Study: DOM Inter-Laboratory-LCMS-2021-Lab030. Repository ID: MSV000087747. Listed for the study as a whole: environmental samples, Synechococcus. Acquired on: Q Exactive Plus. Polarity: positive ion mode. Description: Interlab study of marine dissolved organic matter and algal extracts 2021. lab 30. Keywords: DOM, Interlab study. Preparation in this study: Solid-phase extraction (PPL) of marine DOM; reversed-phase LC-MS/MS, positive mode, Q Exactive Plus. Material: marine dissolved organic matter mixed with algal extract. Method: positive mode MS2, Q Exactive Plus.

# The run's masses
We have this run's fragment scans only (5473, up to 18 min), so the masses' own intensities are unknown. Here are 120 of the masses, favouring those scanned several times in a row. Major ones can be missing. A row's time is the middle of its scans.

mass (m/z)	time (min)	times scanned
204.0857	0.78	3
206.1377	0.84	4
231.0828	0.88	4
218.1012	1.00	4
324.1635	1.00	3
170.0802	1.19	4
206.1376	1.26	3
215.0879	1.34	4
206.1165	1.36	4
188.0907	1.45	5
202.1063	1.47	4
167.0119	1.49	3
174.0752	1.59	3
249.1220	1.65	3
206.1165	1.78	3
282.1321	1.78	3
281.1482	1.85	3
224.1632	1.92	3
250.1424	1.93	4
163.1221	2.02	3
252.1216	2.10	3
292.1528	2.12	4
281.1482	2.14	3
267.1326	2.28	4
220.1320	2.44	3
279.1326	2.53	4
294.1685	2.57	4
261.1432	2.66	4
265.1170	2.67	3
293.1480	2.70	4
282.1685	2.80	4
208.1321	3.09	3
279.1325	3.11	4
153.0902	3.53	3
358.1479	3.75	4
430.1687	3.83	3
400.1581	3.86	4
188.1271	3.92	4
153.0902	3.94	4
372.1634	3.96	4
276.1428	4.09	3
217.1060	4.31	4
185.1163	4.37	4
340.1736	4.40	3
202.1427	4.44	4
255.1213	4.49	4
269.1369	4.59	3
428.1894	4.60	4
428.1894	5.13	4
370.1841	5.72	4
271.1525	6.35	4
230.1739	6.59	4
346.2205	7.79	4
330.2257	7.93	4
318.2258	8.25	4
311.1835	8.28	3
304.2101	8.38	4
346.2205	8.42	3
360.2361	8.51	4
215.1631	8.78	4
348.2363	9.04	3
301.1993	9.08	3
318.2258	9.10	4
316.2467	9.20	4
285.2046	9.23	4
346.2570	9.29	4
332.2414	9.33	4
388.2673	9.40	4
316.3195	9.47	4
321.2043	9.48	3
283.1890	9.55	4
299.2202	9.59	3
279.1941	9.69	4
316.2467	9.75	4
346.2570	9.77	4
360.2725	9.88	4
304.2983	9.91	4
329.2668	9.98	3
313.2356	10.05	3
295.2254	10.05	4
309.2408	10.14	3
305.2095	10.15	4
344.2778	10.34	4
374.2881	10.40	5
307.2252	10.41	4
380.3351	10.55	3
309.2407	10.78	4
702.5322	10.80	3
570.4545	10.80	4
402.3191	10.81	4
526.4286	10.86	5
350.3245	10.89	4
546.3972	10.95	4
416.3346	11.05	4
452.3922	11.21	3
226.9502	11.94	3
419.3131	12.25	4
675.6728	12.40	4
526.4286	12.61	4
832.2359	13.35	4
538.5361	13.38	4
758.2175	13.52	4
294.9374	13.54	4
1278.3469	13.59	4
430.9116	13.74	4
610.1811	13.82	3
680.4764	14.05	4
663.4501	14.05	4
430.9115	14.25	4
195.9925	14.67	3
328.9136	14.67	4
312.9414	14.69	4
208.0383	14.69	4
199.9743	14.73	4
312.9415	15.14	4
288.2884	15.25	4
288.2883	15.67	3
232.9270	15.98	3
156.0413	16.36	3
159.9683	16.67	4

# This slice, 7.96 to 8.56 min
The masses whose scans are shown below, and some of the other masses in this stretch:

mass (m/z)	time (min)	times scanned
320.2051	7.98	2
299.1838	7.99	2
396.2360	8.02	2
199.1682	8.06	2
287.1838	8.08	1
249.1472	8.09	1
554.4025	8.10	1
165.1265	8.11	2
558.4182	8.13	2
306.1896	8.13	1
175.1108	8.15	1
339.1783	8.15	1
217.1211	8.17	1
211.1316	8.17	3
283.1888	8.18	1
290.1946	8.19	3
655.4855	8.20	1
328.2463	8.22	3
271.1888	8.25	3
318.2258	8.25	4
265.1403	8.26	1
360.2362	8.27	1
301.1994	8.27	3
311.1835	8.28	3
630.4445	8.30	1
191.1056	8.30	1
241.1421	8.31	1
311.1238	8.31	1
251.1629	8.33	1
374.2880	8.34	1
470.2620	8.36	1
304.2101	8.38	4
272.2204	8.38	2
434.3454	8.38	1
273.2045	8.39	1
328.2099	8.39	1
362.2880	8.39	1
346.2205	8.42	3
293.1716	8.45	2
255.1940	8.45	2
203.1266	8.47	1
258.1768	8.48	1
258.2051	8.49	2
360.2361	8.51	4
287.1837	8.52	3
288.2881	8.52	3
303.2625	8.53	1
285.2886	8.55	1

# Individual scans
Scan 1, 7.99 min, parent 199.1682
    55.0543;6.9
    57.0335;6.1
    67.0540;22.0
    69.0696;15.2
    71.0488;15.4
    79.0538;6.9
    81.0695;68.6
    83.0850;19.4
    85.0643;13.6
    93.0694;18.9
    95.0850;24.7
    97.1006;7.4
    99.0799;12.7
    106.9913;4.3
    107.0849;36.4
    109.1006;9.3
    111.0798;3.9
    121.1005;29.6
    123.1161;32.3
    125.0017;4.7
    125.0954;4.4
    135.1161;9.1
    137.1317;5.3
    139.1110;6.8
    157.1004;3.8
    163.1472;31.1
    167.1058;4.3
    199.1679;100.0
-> Ion formula C12H23O2+; adduct and structure open. (p = 1.00).
Peaks: 199.1679 precursor; 163.1472 C12H19+ loss of 2 H2O; 139.1110 C9H15O+ loss of C3H8O; 137.1317 C10H17+ loss of C2H6O2; 135.1161 C10H15+; 125.0954 C8H13O+ loss of C4H10O; 123.1161 C9H15+ loss of C3H8O2; 121.1005 C9H13+; 111.0798 C7H11O+ loss of C5H12O; 109.1006 C8H13+ loss of C4H10O2; 107.0849 C8H11+; 99.0799 C6H11O+; 97.1006 C7H13+; 95.0850 C7H11+; 93.0694 C7H9+; 85.0643 C5H9O+; 83.0850 C6H11+; 81.0695 C6H9+; 79.0538 C6H7+; 71.0488 C4H7O+; 69.0696 C5H9+; 67.0540 C5H7+; 57.0335 C3H5O+; 55.0543 C4H7+

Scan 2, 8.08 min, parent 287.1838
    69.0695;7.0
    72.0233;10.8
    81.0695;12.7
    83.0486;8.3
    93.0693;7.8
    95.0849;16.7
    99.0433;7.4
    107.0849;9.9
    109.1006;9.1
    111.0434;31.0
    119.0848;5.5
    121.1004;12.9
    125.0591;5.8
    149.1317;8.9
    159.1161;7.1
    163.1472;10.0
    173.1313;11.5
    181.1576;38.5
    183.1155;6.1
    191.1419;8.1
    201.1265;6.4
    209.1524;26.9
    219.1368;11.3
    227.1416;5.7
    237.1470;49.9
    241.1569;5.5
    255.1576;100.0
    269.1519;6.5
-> Likely formula C15H26O5 ([M+H]+, ion C15H27O5+). (p = 0.99).
Chance of each structure for C15H26O5 [M+H]+: COC(=O)CCC(=O)CCCCCCCCCC(=O)O (in silico) 0.06; 4-oxopentadecanedioic acid, O=C(O)CCCCCCCCCCC(=O)CCC(=O)O 0.04; none of these 0.90
Peaks: 255.1576 C14H23O4+ loss of CH4O; 237.1470 C14H21O3+; 219.1368 C14H19O2+; 209.1524 C13H21O2+ loss of C2H6O3; 201.1265 C14H17O+; 191.1419 C13H19O+; 183.1155 C14H15+; 181.1576 C12H21O+; 173.1313 C13H17+; 163.1472 C12H19+; 159.1161 C12H15+; 149.1317 C11H17+; 125.0591 C7H9O2+; 121.1004 C9H13+; 119.0848 C9H11+; 111.0434 C6H7O2+; 109.1006 C8H13+; 107.0849 C8H11+; 99.0433 C5H7O2+; 95.0849 C7H11+; 93.0693 C7H9+; 83.0486 C5H7O+; 81.0695 C6H9+; 69.0695 C5H9+

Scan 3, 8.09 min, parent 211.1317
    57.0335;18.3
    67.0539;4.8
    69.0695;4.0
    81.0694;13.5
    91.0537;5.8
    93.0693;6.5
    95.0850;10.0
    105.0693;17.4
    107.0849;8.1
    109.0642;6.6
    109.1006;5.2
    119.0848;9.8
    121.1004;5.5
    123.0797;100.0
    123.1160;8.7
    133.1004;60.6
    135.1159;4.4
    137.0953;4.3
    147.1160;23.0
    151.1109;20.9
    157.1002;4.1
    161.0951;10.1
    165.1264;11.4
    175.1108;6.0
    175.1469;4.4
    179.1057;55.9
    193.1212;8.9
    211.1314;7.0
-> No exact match. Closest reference: Methyl jasmonate, CCC=CCC1C(=O)CCC1CC(=O)OC ([M+H]+ 225.1485), shifted by -14.0157 (-CH2). Ion C12H19O3+, neutral C12H18O3. Probably one CH2 fewer (demethylated form or lower homolog); the site is not known. The scaffold is a hypothesis.
Peaks: 211.1314 precursor; 193.1212 C12H17O2+ loss of H2O; 179.1057 C11H15O2+ loss of CH4O; 175.1108 C12H15O+ loss of 2 H2O; 165.1264 C11H17O+ loss of CH2O2; 161.0951 C11H13O+; 151.1109 C10H15O+ loss of C2H4O2; 147.1160 C11H15+ loss of CH2O2 + H2O; 137.0953 C9H13O+ loss of C3H6O2; 135.1159 C10H15+ loss of C2H4O3; 133.1004 C10H13+ loss of C2H6O3; 123.1160 C9H15+ loss of C3H4O3; 123.0797 C8H11O+ loss of C4H8O2; 121.1004 C9H13+ loss of C3H6O3; 119.0848 C9H11+ loss of C3H8O3; 109.1006 C8H13+; 109.0642 C7H9O+; 107.0849 C8H11+; 105.0693 C8H9+; 95.0850 C7H11+; 93.0693 C7H9+; 91.0537 C7H7+; 81.0694 C6H9+; 69.0695 C5H9+; 67.0539 C5H7+; 57.0335 C3H5O+

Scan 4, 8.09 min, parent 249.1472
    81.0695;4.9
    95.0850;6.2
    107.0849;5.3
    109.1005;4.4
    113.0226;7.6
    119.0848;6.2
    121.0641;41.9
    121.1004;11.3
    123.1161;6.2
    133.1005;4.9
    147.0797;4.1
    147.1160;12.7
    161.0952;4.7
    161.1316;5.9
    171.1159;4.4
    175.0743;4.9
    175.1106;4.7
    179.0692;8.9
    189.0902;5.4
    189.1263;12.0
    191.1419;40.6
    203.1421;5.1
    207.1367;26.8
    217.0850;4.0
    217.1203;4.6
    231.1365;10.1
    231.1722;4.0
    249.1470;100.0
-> Ion formula C15H21O3+; adduct and structure open. (p = 1.00).
Peaks: 249.1470 precursor; 231.1365 C15H19O2+ loss of H2O; 217.1203 C14H17O2+ loss of CH4O; 207.1367 C13H19O2+ loss of C2H2O; 203.1421 C14H19O+ loss of CH2O2; 191.1419 C13H19O+ loss of C2H2O2; 189.1263 C13H17O+ loss of C2H4O2; 189.0902 C12H13O2+ loss of C3H8O; 179.0692 C10H11O3+ loss of C5H10; 175.1106 C12H15O+ loss of C3H6O2; 175.0743 C11H11O2+ loss of C4H10O; 171.1159 C13H15+ loss of C2H6O3; 161.1316 C12H17+ loss of C3H4O3; 161.0952 C11H13O+ loss of C4H8O2; 147.1160 C11H15+; 147.0797 C10H11O+; 133.1005 C10H13+; 123.1161 C9H15+; 121.1004 C9H13+; 121.0641 C8H9O+; 119.0848 C9H11+; 113.0226 C5H5O3+; 109.1005 C8H13+; 107.0849 C8H11+; 95.0850 C7H11+; 81.0695 C6H9+

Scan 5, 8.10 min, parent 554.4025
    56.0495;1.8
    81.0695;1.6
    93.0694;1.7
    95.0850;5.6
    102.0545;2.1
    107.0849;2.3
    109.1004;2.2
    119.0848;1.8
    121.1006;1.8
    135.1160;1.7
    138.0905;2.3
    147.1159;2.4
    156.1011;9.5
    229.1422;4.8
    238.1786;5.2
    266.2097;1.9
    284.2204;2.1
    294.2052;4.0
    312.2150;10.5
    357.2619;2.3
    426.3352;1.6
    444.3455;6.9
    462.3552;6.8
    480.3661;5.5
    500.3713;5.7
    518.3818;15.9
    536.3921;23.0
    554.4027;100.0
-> Likely formula C31H55NO7 ([M+H]+, ion C31H56NO7+). (p = 0.88).
Peaks: 554.4027 precursor; 536.3921 C31H54NO6+ loss of H2O; 518.3818 C31H52NO5+ loss of 2 H2O; 500.3713 C31H50NO4+ loss of 3 H2O; 480.3661 C28H50NO5+ loss of C3H6O2; 462.3552 C28H48NO4+ loss of C3H8O3; 444.3455 C28H46NO3+; 426.3352 C28H44NO2+; 357.2619 C20H37O5+; 312.2150 C17H30NO4+; 294.2052 C17H28NO3+; 284.2204 C16H30NO3+; 266.2097 C16H28NO2+; 238.1786 C14H24NO2+; 229.1422 C12H21O4+; 156.1011 C8H14NO2+; 147.1159 C11H15+; 138.0905 C8H12NO+; 135.1160 C10H15+; 121.1006 C9H13+; 119.0848 C9H11+; 109.1004 C8H13+; 107.0849 C8H11+; 102.0545 C4H8NO2+; 95.0850 C7H11+; 93.0694 C7H9+; 81.0695 C6H9+; 56.0495 C3H6N+

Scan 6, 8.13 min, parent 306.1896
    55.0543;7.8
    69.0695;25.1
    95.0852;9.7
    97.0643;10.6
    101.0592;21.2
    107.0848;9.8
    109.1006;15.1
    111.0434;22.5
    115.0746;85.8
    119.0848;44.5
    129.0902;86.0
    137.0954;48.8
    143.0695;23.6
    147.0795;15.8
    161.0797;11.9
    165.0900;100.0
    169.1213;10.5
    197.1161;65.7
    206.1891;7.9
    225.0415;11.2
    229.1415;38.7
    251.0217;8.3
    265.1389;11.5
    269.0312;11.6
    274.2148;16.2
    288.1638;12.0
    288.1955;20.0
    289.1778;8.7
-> Likely formula C14H24O6 ([M+NH4]+, ion C14H28NO6+). (p = 0.98).
Peaks: 229.1415 C12H21O4+ loss of C2H7NO2; 197.1161 C11H17O3+; 169.1213 C10H17O2+; 165.0900 C10H13O2+; 161.0797 C7H13O4+; 147.0795 C10H11O+; 143.0695 C7H11O3+; 137.0954 C9H13O+; 129.0902 C7H13O2+; 119.0848 C9H11+; 115.0746 C6H11O2+; 111.0434 C6H7O2+; 109.1006 C8H13+; 107.0848 C8H11+; 101.0592 C5H9O2+; 97.0643 C6H9O+; 95.0852 C7H11+; 69.0695 C5H9+; 55.0543 C4H7+

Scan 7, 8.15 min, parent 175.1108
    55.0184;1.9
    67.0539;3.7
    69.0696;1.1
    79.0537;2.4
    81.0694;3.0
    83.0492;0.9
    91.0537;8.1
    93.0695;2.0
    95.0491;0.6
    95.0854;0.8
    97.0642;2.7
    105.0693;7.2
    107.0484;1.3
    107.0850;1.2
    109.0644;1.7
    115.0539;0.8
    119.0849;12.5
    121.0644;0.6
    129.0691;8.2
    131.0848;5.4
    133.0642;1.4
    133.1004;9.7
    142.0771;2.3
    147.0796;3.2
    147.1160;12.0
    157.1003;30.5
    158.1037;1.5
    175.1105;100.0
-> Ion formula C12H15O+; adduct and structure open. May be an in-source fragment. (p = 1.00).
Peaks: 175.1105 precursor; 157.1003 C12H13+ loss of H2O; 147.1160 C11H15+ loss of CO; 147.0796 C10H11O+ loss of C2H4; 133.1004 C10H13+ loss of C2H2O; 133.0642 C9H9O+ loss of C3H6; 131.0848 C10H11+ loss of C2H4O; 129.0691 C10H9+ loss of C2H6O; 119.0849 C9H11+ loss of C3H4O; 109.0644 C7H9O+ loss of C5H6; 107.0484 C7H7O+ loss of C5H8; 105.0693 C8H9+ loss of C4H6O; 97.0642 C6H9O+ loss of C6H6; 93.0695 C7H9+ loss of C5H6O; 91.0537 C7H7+ loss of C5H8O; 81.0694 C6H9+ loss of C6H6O; 79.0537 C6H7+ loss of C6H8O; 67.0539 C5H7+; 55.0184 C3H3O+

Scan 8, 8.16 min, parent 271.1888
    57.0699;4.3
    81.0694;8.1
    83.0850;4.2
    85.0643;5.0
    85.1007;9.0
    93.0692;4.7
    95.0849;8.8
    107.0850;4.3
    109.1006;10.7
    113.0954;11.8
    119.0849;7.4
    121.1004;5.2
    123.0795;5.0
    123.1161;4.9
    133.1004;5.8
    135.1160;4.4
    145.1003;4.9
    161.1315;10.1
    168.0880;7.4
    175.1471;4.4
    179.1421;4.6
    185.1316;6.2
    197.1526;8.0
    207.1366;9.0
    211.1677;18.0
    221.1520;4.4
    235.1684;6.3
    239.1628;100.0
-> Likely formula C15H26O4 ([M+H]+, ion C15H27O4+). (p = 0.92).
Peaks: 239.1628 C14H23O3+ loss of CH4O; 235.1684 C15H23O2+ loss of 2 H2O; 221.1520 C14H21O2+; 211.1677 C13H23O2+ loss of C2H4O2; 207.1366 C13H19O2+; 197.1526 C12H21O2+ loss of C3H6O2; 185.1316 C14H17+; 179.1421 C12H19O+ loss of C3H8O3; 175.1471 C13H19+; 161.1315 C12H17+; 145.1003 C11H13+; 135.1160 C10H15+; 133.1004 C10H13+; 123.1161 C9H15+; 123.0795 C8H11O+; 121.1004 C9H13+; 119.0849 C9H11+; 113.0954 C7H13O+; 109.1006 C8H13+; 107.0850 C8H11+; 95.0849 C7H11+; 93.0692 C7H9+; 85.1007 C6H13+; 85.0643 C5H9O+; 83.0850 C6H11+; 81.0694 C6H9+; 57.0699 C4H9+

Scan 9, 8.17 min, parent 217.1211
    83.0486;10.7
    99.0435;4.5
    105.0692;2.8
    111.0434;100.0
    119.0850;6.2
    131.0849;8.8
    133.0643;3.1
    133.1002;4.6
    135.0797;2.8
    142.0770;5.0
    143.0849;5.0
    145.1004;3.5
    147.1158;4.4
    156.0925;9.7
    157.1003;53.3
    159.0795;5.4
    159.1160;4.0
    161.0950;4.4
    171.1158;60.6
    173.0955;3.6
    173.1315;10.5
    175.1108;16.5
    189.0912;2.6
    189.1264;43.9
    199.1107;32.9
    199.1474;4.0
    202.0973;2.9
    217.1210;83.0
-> Ion formula C14H17O2+; adduct and structure open. (p = 1.00).
Peaks: 217.1210 precursor; 199.1107 C14H15O+ loss of H2O; 189.1264 C13H17O+ loss of CO; 175.1108 C12H15O+ loss of C2H2O; 173.1315 C13H17+ loss of CO2; 171.1158 C13H15+ loss of CH2O2; 161.0950 C11H13O+ loss of C3H4O; 159.0795 C11H11O+ loss of C3H6O; 157.1003 C12H13+ loss of C2H4O2; 147.1158 C11H15+ loss of C3H2O2; 143.0849 C11H11+ loss of C3H6O2; 133.1002 C10H13+ loss of C4H4O2; 131.0849 C10H11+ loss of C4H6O2; 119.0850 C9H11+ loss of C5H6O2; 111.0434 C6H7O2+; 99.0435 C5H7O2+; 83.0486 C5H7O+

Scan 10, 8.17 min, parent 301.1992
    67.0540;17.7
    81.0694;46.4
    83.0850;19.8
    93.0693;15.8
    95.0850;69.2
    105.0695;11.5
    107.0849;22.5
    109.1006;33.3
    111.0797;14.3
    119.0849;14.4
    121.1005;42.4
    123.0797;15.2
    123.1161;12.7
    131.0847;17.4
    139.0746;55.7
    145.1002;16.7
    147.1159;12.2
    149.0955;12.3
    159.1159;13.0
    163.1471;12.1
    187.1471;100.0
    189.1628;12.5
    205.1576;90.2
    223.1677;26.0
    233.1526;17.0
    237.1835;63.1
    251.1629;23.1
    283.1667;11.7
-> Likely formula C16H28O5 ([M+H]+, ion C16H29O5+). (p = 0.96).
Peaks: 251.1629 C15H23O3+; 237.1835 C15H25O2+ loss of CH2O2 + H2O; 233.1526 C15H21O2+; 223.1677 C14H23O2+ loss of C2H6O3; 205.1576 C14H21O+; 189.1628 C14H21+; 187.1471 C14H19+; 163.1471 C12H19+; 159.1159 C12H15+; 149.0955 C10H13O+; 147.1159 C11H15+; 145.1002 C11H13+; 139.0746 C8H11O2+; 131.0847 C10H11+; 123.1161 C9H15+; 123.0797 C8H11O+; 121.1005 C9H13+; 119.0849 C9H11+; 111.0797 C7H11O+; 109.1006 C8H13+; 107.0849 C8H11+; 105.0695 C8H9+; 95.0850 C7H11+; 93.0693 C7H9+; 83.0850 C6H11+; 81.0694 C6H9+; 67.0540 C5H7+

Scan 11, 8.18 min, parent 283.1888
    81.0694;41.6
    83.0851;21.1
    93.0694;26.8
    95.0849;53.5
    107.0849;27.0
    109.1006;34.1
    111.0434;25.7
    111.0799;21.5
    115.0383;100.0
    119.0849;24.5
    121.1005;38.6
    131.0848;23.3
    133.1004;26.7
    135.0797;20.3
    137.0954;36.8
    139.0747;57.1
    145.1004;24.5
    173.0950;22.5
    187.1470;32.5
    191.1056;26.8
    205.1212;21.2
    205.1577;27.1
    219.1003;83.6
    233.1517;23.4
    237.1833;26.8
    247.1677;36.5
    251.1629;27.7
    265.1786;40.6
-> Ion formula C16H27O4+; adduct and structure open. (p = 1.00).
Peaks: 265.1786 C16H25O3+ loss of H2O; 251.1629 C15H23O3+ loss of CH4O; 247.1677 C16H23O2+ loss of 2 H2O; 237.1833 C15H25O2+ loss of CH2O2; 233.1517 C15H21O2+; 205.1577 C14H21O+ loss of C2H6O3; 205.1212 C13H17O2+; 187.1470 C14H19+; 145.1004 C11H13+; 139.0747 C8H11O2+; 137.0954 C9H13O+; 135.0797 C9H11O+; 133.1004 C10H13+; 131.0848 C10H11+; 121.1005 C9H13+; 119.0849 C9H11+; 115.0383 C5H7O3+; 111.0799 C7H11O+; 111.0434 C6H7O2+; 109.1006 C8H13+; 107.0849 C8H11+; 95.0849 C7H11+; 93.0694 C7H9+; 83.0851 C6H11+; 81.0694 C6H9+

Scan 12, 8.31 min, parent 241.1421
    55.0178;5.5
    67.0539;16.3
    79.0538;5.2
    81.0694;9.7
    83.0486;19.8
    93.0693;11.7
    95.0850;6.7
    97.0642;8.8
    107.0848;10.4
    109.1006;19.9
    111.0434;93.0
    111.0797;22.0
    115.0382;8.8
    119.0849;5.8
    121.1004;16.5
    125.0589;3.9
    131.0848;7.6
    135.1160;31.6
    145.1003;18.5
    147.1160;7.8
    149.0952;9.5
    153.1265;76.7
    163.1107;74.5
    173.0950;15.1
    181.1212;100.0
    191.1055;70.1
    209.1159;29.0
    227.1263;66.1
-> Likely formula C13H20O4 ([M+H]+, ion C13H21O4+). (p = 0.72).
Chance of each structure for C13H20O4 [M+H]+: methyl 7-(3-hydroxy-5-oxocyclopenten-1-yl)heptanoate, COC(=O)CCCCCCC1=CC(O)CC1=O 0.09; methyl 7-(2,5-dioxocyclopentyl)heptanoate, COC(=O)CCCCCCC1C(=O)CCC1=O 0.09; methyl 7-(2-methyl-5-oxo-2H-furan-4-yl)heptanoate, COC(=O)CCCCCCC1=CC(C)OC1=O 0.04; methyl 7-(4-hydroxy-5-oxocyclopenten-1-yl)heptanoate, COC(=O)CCCCCCC1=CCC(O)C1=O 0.04; none of these 0.74
Peaks: 227.1263 C12H19O4+ loss of CH2; 209.1159 C12H17O3+ loss of CH4O; 191.1055 C12H15O2+; 181.1212 C11H17O2+ loss of C2H4O2; 173.0950 C12H13O+; 163.1107 C11H15O+ loss of C2H6O3; 153.1265 C10H17O+ loss of C3H4O3; 149.0952 C10H13O+ loss of C3H8O3; 147.1160 C11H15+ loss of C2H6O4; 145.1003 C11H13+; 135.1160 C10H15+; 131.0848 C10H11+; 121.1004 C9H13+; 119.0849 C9H11+; 115.0382 C5H7O3+; 111.0797 C7H11O+; 111.0434 C6H7O2+; 109.1006 C8H13+; 107.0848 C8H11+; 97.0642 C6H9O+; 95.0850 C7H11+; 93.0693 C7H9+; 83.0486 C5H7O+; 81.0694 C6H9+; 79.0538 C6H7+; 67.0539 C5H7+; 55.0178 C3H3O+

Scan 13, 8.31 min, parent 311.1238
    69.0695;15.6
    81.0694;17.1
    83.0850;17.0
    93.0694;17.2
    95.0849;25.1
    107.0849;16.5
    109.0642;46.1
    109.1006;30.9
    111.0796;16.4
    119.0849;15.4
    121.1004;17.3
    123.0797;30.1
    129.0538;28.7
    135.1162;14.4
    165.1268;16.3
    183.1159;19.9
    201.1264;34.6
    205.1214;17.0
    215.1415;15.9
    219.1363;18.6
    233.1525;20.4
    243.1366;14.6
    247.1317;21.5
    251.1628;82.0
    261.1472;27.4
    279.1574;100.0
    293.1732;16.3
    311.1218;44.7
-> Likely formula C14H24O5 ([M+K]+, ion C14H24KO5+). This ion alone may not settle the call. (p = 0.86).
Peaks: 311.1218 precursor; 219.1363 C14H19O2+; 205.1214 C13H17O2+; 201.1264 C14H17O+; 165.1268 C11H17O+; 135.1162 C10H15+; 129.0538 C6H9O3+; 123.0797 C8H11O+; 121.1004 C9H13+; 119.0849 C9H11+; 111.0796 C7H11O+; 109.1006 C8H13+; 109.0642 C7H9O+; 107.0849 C8H11+; 95.0849 C7H11+; 93.0694 C7H9+; 83.0850 C6H11+; 81.0694 C6H9+; 69.0695 C5H9+

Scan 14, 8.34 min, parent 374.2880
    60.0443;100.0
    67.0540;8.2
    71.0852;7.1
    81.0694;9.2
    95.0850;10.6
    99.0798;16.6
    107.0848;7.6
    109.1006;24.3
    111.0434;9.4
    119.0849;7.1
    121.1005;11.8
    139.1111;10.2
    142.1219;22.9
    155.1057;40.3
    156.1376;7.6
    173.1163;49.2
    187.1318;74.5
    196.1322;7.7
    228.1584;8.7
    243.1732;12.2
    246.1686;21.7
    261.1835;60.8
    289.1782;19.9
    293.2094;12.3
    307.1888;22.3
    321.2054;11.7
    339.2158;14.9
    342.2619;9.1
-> Ion formula probably C20H40NO5+. (p = 0.72).
Peaks: 342.2619 C19H36NO4+ loss of CH4O; 293.2094 C18H29O3+; 261.1835 C17H25O2+; 246.1686 C12H24NO4+; 243.1732 C17H23O+; 228.1584 C12H22NO3+; 196.1322 C11H18NO2+; 187.1318 C10H19O3+; 173.1163 C9H17O3+; 156.1376 C9H18NO+; 155.1057 C9H15O2+; 142.1219 C8H16NO+; 139.1111 C9H15O+; 121.1005 C9H13+; 119.0849 C9H11+; 111.0434 C6H7O2+; 109.1006 C8H13+; 107.0848 C8H11+; 99.0798 C6H11O+; 95.0850 C7H11+; 81.0694 C6H9+; 71.0852 C5H11+; 67.0540 C5H7+; 60.0443 C2H6NO+

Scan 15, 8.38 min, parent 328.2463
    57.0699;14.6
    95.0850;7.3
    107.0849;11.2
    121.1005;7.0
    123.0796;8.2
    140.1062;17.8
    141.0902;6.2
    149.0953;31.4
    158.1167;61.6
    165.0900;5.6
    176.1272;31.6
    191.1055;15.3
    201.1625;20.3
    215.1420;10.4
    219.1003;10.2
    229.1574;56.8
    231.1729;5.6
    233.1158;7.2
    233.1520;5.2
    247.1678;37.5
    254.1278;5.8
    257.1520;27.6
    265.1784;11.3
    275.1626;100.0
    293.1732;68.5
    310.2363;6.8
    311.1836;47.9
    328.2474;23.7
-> Ion formula probably C18H34NO4+. (p = 0.72).
Peaks: 328.2474 precursor; 310.2363 C18H32NO3+ loss of H2O; 265.1784 C16H25O3+; 247.1678 C16H23O2+; 233.1520 C15H21O2+; 231.1729 C16H23O+; 229.1574 C16H21O+; 215.1420 C15H19O+; 201.1625 C15H21+; 176.1272 C8H18NO3+; 165.0900 C10H13O2+; 158.1167 C8H16NO2+; 149.0953 C10H13O+; 141.0902 C8H13O2+; 140.1062 C8H14NO+; 123.0796 C8H11O+; 121.1005 C9H13+; 107.0849 C8H11+; 95.0850 C7H11+; 57.0699 C4H9+

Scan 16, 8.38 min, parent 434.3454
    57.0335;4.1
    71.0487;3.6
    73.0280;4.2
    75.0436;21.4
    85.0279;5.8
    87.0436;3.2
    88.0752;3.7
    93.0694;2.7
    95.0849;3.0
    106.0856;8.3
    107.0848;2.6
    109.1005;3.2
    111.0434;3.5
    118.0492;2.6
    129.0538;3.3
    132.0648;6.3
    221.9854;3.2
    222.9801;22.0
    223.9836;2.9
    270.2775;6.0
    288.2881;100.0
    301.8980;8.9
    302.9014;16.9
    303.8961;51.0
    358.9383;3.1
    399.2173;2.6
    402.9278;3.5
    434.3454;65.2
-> Ion formula probably C23H48NO6+. The call may need more than this one scan. (p = 0.61).
Peaks: 434.3454 precursor; 288.2881 C17H38NO2+; 270.2775 C17H36NO+; 85.0279 C4H5O2+; 75.0436 C3H7O2+; 73.0280 C3H5O2+; 57.0335 C3H5O+

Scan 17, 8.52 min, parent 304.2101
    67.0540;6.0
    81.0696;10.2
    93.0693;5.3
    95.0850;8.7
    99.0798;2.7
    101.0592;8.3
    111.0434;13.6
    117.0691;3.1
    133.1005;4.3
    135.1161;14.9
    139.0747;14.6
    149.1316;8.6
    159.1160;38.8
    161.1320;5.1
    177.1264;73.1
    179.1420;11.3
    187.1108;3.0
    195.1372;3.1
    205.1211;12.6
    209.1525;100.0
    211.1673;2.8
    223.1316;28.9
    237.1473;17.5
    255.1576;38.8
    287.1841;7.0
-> Likely formula C15H26O5 ([M+NH4]+, ion C15H30NO5+). (p = 0.99).
Peaks: 287.1841 C15H27O5+ loss of NH3; 255.1576 C14H23O4+; 237.1473 C14H21O3+; 223.1316 C13H19O3+; 209.1525 C13H21O2+; 205.1211 C13H17O2+; 179.1420 C12H19O+; 177.1264 C12H17O+; 161.1320 C12H17+; 159.1160 C12H15+; 149.1316 C11H17+; 139.0747 C8H11O2+; 135.1161 C10H15+; 133.1005 C10H13+; 111.0434 C6H7O2+; 101.0592 C5H9O2+; 95.0850 C7H11+; 93.0693 C7H9+; 81.0696 C6H9+; 67.0540 C5H7+

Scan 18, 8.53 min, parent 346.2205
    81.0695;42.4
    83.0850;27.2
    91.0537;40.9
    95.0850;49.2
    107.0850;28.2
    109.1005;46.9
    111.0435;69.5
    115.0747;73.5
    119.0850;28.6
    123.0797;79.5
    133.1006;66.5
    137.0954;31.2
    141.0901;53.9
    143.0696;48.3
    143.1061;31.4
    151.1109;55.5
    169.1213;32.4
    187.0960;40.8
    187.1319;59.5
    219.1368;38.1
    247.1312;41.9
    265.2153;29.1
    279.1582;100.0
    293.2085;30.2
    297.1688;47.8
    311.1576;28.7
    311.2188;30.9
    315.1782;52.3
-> Ion formula C17H32NO6+; adduct and structure open. (p = 0.95).
Peaks: 315.1782 C16H27O6+ loss of CH5N; 297.1688 C16H25O5+; 279.1582 C16H23O4+; 247.1312 C15H19O3+; 219.1368 C14H19O2+; 187.1319 C10H19O3+; 187.0960 C9H15O4+; 169.1213 C10H17O2+; 151.1109 C10H15O+; 143.1061 C8H15O2+; 143.0696 C7H11O3+; 141.0901 C8H13O2+; 137.0954 C9H13O+; 133.1006 C10H13+; 123.0797 C8H11O+; 119.0850 C9H11+; 115.0747 C6H11O2+; 111.0435 C6H7O2+; 109.1005 C8H13+; 107.0850 C8H11+; 95.0850 C7H11+; 91.0537 C7H7+; 83.0850 C6H11+; 81.0695 C6H9+

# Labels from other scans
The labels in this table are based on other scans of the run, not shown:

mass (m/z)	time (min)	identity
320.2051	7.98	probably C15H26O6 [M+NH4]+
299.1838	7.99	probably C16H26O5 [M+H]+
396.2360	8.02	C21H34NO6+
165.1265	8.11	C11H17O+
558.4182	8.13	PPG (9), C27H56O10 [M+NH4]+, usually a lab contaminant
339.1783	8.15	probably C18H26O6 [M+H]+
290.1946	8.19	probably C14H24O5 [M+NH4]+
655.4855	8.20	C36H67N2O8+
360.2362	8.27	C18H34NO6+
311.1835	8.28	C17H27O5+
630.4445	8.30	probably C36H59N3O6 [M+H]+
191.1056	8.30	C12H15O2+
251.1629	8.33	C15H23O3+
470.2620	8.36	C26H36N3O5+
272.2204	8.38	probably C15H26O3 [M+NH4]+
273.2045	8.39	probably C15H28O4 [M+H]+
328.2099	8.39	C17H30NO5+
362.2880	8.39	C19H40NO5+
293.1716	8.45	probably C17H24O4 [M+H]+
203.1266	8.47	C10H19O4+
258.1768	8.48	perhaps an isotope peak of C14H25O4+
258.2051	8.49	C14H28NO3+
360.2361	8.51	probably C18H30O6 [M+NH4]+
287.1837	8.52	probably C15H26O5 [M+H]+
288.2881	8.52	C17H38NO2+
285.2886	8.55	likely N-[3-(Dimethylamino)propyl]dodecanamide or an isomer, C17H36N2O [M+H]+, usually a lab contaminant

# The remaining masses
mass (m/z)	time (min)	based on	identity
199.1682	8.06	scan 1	C12H23O2+
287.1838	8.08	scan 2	probably C15H26O5 [M+H]+
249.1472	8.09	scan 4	C15H21O3+
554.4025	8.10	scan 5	probably C31H55NO7 [M+H]+
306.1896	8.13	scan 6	probably C14H24O6 [M+NH4]+
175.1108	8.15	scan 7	C12H15O+
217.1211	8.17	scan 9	C14H17O2+
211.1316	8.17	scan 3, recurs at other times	probably C12H18O3 [M+H]+ (perhaps background, or a peak's tail)
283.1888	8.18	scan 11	C16H27O4+
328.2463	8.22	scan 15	tentatively C18H34NO4+
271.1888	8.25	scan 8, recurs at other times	probably C15H26O4 [M+H]+ (perhaps background, or a peak's tail)
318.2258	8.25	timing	probably [M+NH4]+ of the molecule that gives 301.1994 (C16H28O5)
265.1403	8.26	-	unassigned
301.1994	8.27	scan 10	probably C16H28O5 [M+H]+
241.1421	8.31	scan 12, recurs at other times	probably C13H20O4 [M+H]+ (perhaps background, or a peak's tail)
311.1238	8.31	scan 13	probably C14H24O5 [M+K]+
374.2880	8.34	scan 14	tentatively C20H40NO5+
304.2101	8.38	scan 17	probably C15H26O5 [M+NH4]+
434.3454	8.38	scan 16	tentatively C23H48NO6+
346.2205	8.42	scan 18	C17H32NO6+
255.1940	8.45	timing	probably [M+H]+ of the molecule that gives 272.2204 (C15H26O3)
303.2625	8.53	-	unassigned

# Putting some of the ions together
- At 8.27 min, 2 masses probably come from one molecule, C16H28O5: 301.1994 [M+H]+ and 318.2258 [M+NH4]+.
- At 8.38 min, 2 masses probably come from one molecule, C15H26O3: 272.2204 [M+NH4]+ and 255.1940 [M+H]+.